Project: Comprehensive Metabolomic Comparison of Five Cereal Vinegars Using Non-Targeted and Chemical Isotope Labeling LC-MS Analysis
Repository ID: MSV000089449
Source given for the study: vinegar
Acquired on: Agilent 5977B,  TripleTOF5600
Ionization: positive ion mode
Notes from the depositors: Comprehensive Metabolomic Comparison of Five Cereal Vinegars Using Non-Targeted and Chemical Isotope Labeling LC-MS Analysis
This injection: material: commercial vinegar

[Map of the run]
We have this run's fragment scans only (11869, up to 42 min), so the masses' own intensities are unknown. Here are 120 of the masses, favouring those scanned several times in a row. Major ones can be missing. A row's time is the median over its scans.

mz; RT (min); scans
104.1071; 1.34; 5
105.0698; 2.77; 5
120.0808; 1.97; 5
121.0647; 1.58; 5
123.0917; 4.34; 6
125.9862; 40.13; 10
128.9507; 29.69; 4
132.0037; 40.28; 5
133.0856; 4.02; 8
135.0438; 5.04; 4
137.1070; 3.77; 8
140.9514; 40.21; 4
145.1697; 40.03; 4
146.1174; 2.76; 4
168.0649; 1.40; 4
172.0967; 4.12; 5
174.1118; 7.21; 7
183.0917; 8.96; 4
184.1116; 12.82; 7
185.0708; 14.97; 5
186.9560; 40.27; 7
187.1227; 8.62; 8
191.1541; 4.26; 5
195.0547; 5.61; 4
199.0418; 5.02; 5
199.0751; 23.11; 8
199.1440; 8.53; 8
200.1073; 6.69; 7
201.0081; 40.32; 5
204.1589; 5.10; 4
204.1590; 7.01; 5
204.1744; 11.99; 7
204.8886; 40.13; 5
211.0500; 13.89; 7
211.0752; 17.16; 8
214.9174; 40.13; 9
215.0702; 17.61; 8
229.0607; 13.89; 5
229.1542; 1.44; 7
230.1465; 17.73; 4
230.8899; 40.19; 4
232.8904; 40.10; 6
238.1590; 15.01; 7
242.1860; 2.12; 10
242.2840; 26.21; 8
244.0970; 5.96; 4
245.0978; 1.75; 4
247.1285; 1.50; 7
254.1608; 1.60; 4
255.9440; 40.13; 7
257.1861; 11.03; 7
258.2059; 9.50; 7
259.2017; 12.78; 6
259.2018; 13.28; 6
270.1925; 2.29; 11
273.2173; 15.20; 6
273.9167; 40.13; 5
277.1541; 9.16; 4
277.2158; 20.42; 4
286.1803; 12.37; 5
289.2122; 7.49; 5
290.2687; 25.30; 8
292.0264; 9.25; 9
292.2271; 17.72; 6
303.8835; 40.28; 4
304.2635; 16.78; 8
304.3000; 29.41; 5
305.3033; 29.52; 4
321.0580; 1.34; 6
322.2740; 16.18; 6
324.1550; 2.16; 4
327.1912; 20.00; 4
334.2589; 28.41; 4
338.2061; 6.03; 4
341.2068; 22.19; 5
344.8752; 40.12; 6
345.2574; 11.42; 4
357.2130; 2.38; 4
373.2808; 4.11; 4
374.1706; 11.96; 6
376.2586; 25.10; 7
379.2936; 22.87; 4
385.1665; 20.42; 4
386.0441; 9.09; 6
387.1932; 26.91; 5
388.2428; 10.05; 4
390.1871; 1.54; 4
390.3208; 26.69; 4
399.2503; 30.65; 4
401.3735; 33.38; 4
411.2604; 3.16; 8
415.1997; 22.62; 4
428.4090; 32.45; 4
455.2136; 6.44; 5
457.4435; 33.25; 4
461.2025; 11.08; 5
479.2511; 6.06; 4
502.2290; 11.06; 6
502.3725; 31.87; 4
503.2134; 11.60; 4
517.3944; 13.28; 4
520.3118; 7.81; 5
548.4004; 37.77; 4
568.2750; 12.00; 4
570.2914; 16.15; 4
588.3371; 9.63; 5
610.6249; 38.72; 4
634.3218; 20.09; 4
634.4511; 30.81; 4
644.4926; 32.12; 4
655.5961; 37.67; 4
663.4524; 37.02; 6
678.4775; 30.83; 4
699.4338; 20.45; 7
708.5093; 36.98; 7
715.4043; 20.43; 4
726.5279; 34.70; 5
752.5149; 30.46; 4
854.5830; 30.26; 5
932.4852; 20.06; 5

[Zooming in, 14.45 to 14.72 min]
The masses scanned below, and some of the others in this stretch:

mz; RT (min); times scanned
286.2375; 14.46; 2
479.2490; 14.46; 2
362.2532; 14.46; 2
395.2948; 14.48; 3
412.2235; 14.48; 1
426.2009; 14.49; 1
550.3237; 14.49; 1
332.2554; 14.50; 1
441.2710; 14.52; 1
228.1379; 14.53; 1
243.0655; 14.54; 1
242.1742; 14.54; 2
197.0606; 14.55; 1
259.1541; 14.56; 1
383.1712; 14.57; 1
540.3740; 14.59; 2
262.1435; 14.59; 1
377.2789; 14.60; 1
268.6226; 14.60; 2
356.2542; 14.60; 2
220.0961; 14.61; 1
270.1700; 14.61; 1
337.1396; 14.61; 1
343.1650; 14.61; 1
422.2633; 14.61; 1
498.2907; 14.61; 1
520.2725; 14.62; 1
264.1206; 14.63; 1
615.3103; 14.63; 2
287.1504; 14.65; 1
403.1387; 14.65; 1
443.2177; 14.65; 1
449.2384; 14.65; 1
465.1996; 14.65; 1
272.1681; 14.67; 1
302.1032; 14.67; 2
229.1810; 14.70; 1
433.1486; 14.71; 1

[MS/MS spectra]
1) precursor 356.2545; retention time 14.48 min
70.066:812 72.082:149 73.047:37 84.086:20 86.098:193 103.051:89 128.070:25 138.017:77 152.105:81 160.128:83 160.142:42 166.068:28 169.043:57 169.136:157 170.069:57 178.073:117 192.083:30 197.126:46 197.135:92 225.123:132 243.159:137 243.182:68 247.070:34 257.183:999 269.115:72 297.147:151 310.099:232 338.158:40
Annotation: Small ions: 72.082 C4H10N+, 70.066 C4H8N+. Often a marker: 70.066 (proline immonium); isomers are possible.

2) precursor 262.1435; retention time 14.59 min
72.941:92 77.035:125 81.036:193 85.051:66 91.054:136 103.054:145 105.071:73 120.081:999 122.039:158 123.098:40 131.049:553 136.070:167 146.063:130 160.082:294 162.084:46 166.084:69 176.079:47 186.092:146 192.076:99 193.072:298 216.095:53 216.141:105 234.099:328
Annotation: Likely formula C15H19NO3 ([M+H]+, ion C15H20NO3+).
Candidates, with the chance of each:
2-(hex-5-enoylamino)-3-phenylpropanoic acid, C=CCCCC(=O)NC(Cc1ccccc1)C(=O)O as [M+H]+ (37%)
2-(3-cyclopropylpropanoylamino)-3-phenylpropanoic acid, O=C(CCC1CC1)NC(Cc1ccccc1)C(=O)O as [M+H]+ (6%)
2-(6-hydroxyhexanoylamino)-3-phenylpropanoic acid, O=C(CCCCCO)NC(Cc1ccccc1)C(=O)O as [M+H-H2O]+ (in silico) (3%)
something else (54%)
Fragment ions:
91.054 C7H7+
103.054 C8H7+
105.071 C8H9+
120.081 C8H10N+
131.049 C9H7O+
186.092 C12H12NO+ (C3H8O2 lost)

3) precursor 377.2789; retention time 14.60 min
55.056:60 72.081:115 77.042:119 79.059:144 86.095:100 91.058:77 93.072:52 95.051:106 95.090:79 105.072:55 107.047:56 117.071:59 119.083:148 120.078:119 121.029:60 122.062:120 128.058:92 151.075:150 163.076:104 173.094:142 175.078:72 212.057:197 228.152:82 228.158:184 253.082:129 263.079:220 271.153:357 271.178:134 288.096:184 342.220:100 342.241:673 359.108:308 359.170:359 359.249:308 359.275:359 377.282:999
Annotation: Ion formula probably C22H37N2O3+.

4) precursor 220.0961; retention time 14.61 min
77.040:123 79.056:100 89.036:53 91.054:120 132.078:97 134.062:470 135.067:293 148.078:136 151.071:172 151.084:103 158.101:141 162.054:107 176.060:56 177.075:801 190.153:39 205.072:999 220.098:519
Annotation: Ion formula probably C12H14NO3+.

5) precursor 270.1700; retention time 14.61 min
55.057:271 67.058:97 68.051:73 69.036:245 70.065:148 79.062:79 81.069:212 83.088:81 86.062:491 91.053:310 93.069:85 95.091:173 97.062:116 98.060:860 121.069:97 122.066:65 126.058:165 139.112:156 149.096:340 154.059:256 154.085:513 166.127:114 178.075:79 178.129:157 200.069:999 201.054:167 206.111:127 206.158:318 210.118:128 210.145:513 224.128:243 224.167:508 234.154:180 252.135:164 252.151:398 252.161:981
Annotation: Likely formula C14H23NO4 ([M+H]+, ion C14H24NO4+).

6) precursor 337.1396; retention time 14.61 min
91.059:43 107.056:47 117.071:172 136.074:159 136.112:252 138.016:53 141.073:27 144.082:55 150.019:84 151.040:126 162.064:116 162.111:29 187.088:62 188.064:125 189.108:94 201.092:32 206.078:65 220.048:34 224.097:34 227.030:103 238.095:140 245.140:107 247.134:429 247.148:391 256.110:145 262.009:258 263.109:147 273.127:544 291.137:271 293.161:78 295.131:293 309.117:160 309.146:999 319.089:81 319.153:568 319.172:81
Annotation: Neutral losses: CO to 309.146, C2H2O to 295.131, CH2O2 to 291.137. Small ions: 144.082 C10H10N+, 136.112 C9H14N+, 117.071 C9H9+.

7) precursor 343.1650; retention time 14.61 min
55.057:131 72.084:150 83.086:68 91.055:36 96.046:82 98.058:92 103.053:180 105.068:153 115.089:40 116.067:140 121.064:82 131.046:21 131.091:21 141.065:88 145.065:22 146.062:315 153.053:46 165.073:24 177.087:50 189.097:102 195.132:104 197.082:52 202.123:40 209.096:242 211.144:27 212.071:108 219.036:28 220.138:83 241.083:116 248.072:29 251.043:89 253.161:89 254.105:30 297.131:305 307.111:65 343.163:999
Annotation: Ion formula probably C19H23N2O4+.

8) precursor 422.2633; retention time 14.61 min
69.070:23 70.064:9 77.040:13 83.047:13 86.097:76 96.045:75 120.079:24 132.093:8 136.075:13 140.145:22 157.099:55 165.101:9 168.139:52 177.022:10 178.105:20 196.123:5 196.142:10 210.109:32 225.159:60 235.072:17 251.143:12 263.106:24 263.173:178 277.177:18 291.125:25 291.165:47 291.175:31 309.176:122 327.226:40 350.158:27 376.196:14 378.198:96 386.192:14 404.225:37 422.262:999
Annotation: Small ions: 86.097 C5H12N+, 69.070 C5H9+. Often a marker: 86.097 (leucine or isoleucine immonium); isomers are possible.

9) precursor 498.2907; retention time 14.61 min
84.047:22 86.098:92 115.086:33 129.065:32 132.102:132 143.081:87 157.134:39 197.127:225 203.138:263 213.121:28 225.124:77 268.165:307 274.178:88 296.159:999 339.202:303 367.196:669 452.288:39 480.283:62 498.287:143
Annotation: Likely formula C23H39N5O7 ([M+H]+, ion C23H40N5O7+).
Fragment ions:
132.102 C6H14NO2+
143.081 C6H11N2O2+
203.138 C9H19N2O3+
225.124 C11H17N2O3+
268.165 C13H22N3O3+
274.178 C12H24N3O4+
339.202 C16H27N4O4+
367.196 C17H27N4O5+
480.283 C23H38N5O6+ (H2O lost)
498.287 precursor

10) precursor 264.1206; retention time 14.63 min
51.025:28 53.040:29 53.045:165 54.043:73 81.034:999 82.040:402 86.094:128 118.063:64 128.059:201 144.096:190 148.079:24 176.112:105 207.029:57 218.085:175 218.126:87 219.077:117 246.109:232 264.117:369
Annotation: Neutral losses: H2O to 246.109. Small ions: 81.034 C5H5O+.

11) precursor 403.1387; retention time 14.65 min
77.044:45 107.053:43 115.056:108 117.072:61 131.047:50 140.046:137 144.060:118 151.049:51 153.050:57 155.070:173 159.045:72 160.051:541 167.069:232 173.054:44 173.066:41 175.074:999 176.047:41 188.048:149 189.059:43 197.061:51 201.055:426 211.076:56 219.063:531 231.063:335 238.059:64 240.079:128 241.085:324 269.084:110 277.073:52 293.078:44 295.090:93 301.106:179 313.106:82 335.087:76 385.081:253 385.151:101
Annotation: Precursor ion composition C20H21F2N4OS+; no structure assigned.
Fragment ions:
107.053 C4H11OS+
115.056 C6H8FO+
117.072 C6H13S+
144.060 C5H10N3S+
153.050 C4H10FN2OS+
155.070 C6H13F2S+
160.051 C8H6N3O+
167.069 C7H13F2S+
173.054 C7H10FN2S+
201.055 C10H11F2S+
241.085 C13H15F2S+
295.090 C17H15N2OS+
301.106 C18H18FOS+

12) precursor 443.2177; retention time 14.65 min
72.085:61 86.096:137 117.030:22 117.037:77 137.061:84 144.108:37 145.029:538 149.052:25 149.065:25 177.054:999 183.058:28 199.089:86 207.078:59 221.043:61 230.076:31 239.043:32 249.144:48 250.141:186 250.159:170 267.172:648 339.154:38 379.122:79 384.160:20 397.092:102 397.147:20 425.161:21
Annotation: Ion formula C24H31N2O6+; adduct and structure open.
Fragment ions:
86.096 C5H12N+
145.029 C9H5O2+
177.054 C10H9O3+
207.078 C10H11N2O3+
249.144 C10H21N2O5+
250.159 C18H20N+
267.172 C14H23N2O3+

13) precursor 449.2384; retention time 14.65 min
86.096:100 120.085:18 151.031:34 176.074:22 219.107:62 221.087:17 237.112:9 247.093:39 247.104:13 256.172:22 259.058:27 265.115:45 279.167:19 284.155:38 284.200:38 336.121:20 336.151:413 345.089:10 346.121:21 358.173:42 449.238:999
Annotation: Likely formula C20H34N4O6 ([M+Na]+, ion C20H34N4NaO6+). Another ion of the same compound would help confirm this.
Fragment ions:
86.096 C5H12N+
259.058 C12H12NaO5+
336.151 C14H23N3NaO5+
358.173 C17H25N3NaO4+ (C3H9NO2 lost)
449.238 precursor

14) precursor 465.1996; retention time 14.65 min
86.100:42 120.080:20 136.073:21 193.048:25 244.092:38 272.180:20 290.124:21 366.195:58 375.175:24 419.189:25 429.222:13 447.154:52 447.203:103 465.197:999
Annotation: Ion formula C24H30N2NaO6+; adduct and structure open. Another ion of the same compound would help confirm this.

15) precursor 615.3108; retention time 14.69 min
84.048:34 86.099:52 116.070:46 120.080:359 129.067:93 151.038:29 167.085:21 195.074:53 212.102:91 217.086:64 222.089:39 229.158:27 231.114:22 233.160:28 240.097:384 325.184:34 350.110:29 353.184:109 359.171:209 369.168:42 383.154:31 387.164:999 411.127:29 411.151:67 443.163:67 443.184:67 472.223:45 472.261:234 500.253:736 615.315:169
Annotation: Likely formula C30H42N6O8 ([M+H]+, ion C30H43N6O8+).
Fragment ions:
116.070 C5H10NO2+
120.080 C8H10N+
129.067 C5H9N2O2+
212.102 C9H14N3O3+
217.086 C13H13O3+
411.151 C17H23N4O8+
472.223 C28H30N3O4+
472.261 C29H34N3O3+
500.253 C25H34N5O6+
615.315 precursor

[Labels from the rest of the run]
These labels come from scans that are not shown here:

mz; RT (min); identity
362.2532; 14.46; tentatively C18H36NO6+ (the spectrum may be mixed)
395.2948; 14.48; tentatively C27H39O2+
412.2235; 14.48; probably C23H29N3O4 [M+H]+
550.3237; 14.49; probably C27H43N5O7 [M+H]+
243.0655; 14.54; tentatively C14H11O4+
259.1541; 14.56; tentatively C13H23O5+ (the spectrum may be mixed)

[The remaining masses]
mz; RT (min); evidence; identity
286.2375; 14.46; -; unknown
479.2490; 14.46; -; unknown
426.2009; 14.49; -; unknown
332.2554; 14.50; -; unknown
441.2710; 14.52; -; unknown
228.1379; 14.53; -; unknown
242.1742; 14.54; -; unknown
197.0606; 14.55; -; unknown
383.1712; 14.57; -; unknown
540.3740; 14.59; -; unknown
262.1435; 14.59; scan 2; probably C15H19NO3 [M+H]+
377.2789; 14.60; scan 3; tentatively C22H37N2O3+
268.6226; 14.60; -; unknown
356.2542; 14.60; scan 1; unknown
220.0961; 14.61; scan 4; tentatively C12H14NO3+
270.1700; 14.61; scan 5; probably C14H23NO4 [M+H]+
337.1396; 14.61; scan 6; unknown
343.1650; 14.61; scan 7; tentatively C19H23N2O4+
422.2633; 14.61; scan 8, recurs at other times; unknown (perhaps background, or a peak's tail)
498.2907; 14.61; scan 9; probably C23H39N5O7 [M+H]+
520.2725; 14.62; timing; probably [M+Na]+ of the molecule that gives 498.2907 (C23H39N5O7)
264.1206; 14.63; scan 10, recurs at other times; unknown (perhaps background, or a peak's tail)
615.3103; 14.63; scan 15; probably C30H42N6O8 [M+H]+
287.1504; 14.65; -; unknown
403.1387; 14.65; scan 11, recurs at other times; C20H21F2N4OS+ (perhaps background, or a peak's tail)
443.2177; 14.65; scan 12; C24H31N2O6+
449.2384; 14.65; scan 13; probably C20H34N4O6 [M+Na]+
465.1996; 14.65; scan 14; probably C24H30N2NaO6+
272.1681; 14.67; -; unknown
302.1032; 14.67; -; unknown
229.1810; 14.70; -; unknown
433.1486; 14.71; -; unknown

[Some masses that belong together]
- At 14.61 min, 2 masses probably come from one molecule, C23H39N5O7: 498.2907 [M+H]+ and 520.2725 [M+Na]+.